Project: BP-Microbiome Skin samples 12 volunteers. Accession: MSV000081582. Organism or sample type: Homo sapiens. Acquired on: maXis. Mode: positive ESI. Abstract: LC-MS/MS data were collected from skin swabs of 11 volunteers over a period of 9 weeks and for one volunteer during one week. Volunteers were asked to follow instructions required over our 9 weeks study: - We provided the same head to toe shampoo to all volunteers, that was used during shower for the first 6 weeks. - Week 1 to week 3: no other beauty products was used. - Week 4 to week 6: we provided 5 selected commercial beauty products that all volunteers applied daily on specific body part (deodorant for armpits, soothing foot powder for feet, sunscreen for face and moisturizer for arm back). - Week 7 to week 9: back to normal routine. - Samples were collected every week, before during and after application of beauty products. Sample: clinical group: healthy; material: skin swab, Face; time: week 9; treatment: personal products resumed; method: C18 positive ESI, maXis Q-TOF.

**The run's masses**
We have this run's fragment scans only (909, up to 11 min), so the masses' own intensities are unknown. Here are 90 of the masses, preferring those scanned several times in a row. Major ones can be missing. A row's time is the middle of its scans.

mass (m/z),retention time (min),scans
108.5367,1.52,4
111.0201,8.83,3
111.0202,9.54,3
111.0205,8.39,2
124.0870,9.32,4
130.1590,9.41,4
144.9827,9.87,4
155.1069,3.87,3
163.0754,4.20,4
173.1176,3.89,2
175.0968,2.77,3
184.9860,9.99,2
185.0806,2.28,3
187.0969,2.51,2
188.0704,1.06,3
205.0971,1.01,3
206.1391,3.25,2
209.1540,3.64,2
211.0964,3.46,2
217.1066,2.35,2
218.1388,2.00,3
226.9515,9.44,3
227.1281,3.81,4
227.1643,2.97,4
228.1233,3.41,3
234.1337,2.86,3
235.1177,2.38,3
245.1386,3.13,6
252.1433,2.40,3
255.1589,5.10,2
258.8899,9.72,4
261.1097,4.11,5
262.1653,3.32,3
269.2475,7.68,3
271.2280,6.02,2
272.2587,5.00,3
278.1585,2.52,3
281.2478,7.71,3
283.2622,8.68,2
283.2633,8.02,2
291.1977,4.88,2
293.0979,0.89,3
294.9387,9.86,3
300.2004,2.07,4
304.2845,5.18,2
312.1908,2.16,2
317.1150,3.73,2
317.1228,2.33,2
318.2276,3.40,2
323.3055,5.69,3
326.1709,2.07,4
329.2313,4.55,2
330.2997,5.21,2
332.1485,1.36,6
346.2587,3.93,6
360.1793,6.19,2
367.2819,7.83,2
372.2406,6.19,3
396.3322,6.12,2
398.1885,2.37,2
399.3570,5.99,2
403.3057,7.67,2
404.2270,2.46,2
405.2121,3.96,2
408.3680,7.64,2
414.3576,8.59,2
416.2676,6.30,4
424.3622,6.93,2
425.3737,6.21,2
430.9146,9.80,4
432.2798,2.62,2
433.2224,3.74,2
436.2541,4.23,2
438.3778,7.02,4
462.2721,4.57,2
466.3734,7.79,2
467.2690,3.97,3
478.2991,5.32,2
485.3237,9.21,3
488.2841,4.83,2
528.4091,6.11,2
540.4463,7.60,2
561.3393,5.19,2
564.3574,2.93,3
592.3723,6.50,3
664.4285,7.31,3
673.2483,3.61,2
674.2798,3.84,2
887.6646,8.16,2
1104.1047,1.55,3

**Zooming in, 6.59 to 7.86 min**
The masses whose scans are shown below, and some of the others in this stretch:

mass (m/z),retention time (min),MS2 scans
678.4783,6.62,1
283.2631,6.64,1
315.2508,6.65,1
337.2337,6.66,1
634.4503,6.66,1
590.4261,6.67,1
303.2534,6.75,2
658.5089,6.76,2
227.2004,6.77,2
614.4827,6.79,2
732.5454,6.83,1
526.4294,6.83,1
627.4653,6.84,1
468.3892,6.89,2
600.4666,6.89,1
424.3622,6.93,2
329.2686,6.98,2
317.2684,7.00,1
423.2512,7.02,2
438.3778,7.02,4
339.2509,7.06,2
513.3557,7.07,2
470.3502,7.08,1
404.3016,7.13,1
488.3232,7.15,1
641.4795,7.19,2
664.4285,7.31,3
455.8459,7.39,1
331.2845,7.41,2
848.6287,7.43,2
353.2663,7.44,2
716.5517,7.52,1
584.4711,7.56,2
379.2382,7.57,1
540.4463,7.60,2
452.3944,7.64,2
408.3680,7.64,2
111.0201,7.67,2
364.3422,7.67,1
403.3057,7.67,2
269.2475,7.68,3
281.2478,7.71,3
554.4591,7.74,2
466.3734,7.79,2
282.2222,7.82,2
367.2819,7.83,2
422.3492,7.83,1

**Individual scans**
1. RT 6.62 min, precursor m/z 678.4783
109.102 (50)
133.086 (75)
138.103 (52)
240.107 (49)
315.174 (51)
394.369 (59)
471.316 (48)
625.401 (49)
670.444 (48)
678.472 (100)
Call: Ion formula probably C35H68NO11+. A better scan would help confirm this.

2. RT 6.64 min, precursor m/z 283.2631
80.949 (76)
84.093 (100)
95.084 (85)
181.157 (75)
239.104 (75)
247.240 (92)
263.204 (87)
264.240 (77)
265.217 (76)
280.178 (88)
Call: Ion formula probably C18H35O2+. Much of the strong signal is not assigned to this ion.

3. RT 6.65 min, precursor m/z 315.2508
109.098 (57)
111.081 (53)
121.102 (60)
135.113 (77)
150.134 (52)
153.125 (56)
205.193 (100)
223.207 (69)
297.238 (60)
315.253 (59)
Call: The ion is C18H35O4+. A better scan would help confirm this. Much of the strong signal is not assigned to this ion.

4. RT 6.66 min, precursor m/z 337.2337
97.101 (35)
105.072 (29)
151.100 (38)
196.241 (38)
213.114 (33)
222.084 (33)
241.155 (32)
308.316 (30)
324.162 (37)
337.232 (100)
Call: Ion formula probably C18H34NaO4+. Another ion of the same compound would help confirm this.

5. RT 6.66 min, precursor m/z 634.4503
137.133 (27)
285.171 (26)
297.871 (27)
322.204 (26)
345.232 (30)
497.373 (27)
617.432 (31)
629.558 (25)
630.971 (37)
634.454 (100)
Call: Ion formula probably C33H64NO10+. A better scan would help confirm this.

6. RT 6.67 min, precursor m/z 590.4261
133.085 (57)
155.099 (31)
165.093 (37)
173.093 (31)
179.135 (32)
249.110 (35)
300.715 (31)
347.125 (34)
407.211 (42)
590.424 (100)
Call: Ion formula probably C31H60NO9+. A better scan would help confirm this. Much of the strong signal is not assigned to this ion.

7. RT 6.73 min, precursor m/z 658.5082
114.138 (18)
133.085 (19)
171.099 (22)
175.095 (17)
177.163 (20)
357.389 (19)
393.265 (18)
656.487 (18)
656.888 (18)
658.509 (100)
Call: Ion formula probably C33H72NO11+. A better scan would help confirm this. Much of the strong signal is not assigned to this ion.

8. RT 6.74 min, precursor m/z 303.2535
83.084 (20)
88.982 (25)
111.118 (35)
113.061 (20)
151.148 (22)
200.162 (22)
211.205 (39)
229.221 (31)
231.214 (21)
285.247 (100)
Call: The ion is C17H35O4+.

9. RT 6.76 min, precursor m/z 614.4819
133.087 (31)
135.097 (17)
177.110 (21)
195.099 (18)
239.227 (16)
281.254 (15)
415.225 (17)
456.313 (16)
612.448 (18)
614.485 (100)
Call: The ion is C31H68NO10+. A better scan would help confirm this.

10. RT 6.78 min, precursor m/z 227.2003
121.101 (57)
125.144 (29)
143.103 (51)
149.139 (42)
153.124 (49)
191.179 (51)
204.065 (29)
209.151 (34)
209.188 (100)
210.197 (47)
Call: The ion is C14H27O2+. Much of the strong signal is not assigned to this ion.

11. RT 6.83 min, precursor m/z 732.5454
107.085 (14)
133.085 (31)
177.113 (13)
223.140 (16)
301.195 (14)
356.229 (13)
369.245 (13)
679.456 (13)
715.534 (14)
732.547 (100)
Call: Ion formula probably C36H78NO13+. A better scan would help confirm this.

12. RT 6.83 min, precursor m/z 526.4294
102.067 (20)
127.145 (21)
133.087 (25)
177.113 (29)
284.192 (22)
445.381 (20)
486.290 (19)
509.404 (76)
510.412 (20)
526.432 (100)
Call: Ion formula probably C27H60NO8+. A better scan would help confirm this. Much of the strong signal is not assigned to this ion.

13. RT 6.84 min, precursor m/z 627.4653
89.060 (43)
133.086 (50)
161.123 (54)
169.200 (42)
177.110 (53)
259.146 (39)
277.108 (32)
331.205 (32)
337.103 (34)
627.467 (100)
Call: Ion formula probably C32H67O11+. A better scan would help confirm this. Much of the strong signal is not assigned to this ion.

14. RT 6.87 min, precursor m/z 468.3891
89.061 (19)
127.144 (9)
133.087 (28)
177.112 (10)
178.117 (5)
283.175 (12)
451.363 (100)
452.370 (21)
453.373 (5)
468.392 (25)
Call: Ion C24H54NO7+, likely [M+NH4]+ of C24H50O7; structure open. A better scan would help confirm this. Estimated probability 0.70.
Peak formulas, by exact mass: m/z 468.392 C24H54NO7+ precursor; m/z 451.363 C24H51O7+; m/z 283.175 C12H27O7+
Candidates for C24H50O7 [M+NH4]+, with the chance of each: Hexaethylene glycol monododecyl ether, CCCCCCCCCCCCOCCOCCOCCOCCOCCOCCO (24%); CC(C)CC(C)CC(OCCOCCOCCOCCOCCOCCO)C(C)(C)C (3%); other (73%)

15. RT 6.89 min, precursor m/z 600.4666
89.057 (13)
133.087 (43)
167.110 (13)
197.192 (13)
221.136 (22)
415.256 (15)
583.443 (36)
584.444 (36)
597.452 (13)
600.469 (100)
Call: The ion is C30H66NO10+. A better scan would help confirm this.

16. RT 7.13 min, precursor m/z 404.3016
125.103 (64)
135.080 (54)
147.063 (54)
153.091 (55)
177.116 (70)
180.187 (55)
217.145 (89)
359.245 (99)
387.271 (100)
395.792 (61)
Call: Neutral losses: C2H7N to 359.245. Formula candidates: C21H42NO6+, score 0.32.

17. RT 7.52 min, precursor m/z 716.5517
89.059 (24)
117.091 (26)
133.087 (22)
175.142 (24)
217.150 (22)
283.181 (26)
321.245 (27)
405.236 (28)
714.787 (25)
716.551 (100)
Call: Ion formula probably C36H78NO12+. A better scan would help confirm this.

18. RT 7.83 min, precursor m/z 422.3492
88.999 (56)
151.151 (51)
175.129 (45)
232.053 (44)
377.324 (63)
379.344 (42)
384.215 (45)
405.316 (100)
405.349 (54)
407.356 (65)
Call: Neutral losses: HNCO to 379.344.

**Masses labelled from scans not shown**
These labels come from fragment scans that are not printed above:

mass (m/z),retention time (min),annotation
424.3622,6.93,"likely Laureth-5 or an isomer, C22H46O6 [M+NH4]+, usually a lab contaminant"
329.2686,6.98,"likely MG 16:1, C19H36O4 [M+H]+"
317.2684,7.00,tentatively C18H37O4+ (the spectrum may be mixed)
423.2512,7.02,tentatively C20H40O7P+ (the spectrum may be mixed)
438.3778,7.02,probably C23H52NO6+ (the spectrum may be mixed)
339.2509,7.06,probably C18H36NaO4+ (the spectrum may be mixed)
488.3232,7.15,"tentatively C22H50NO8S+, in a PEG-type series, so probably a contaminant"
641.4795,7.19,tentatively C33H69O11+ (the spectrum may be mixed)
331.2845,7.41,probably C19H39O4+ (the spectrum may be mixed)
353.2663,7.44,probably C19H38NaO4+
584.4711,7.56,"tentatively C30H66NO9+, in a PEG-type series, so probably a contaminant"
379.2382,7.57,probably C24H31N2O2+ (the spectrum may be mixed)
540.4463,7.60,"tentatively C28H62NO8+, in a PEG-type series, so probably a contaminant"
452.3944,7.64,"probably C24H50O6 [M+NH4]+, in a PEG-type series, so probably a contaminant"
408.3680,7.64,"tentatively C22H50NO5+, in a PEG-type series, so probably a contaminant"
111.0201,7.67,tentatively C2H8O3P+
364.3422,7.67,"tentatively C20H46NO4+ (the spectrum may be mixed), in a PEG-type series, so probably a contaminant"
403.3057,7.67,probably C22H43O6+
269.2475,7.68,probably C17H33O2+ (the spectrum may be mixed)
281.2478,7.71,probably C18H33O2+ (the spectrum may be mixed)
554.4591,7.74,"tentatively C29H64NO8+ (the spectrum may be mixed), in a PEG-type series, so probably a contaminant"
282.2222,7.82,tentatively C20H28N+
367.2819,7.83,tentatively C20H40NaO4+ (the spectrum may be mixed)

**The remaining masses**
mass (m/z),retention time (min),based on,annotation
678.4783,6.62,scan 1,tentatively C35H68NO11+
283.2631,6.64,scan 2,tentatively C18H35O2+ (the spectrum may be mixed)
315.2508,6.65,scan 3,probably C18H35O4+ (the spectrum may be mixed)
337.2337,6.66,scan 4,tentatively C18H34NaO4+
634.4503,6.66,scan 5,tentatively C33H64NO10+
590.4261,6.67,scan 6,tentatively C31H60NO9+ (the spectrum may be mixed)
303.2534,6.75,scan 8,probably C17H35O4+
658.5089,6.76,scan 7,tentatively C33H72NO11+ (the spectrum may be mixed)
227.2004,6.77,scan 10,probably C14H27O2+ (the spectrum may be mixed)
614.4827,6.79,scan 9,probably C31H68NO10+
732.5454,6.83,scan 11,tentatively C36H78NO13+
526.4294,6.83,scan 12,tentatively C27H60NO8+ (the spectrum may be mixed)
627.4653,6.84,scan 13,tentatively C32H67O11+ (the spectrum may be mixed)
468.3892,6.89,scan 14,"probably C24H50O7 [M+NH4]+, in a PEG-type series, so probably a contaminant"
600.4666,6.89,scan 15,"probably C30H66NO10+, in a PEG-type series, so probably a contaminant"
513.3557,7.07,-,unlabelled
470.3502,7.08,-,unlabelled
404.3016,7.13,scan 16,unlabelled
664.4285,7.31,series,"probably a PEG-type polymer or detergent, one of a series 44.026 Da apart in neutral mass"
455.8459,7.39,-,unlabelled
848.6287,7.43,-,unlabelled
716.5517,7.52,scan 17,tentatively C36H78NO12+
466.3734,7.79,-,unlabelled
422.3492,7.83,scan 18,unlabelled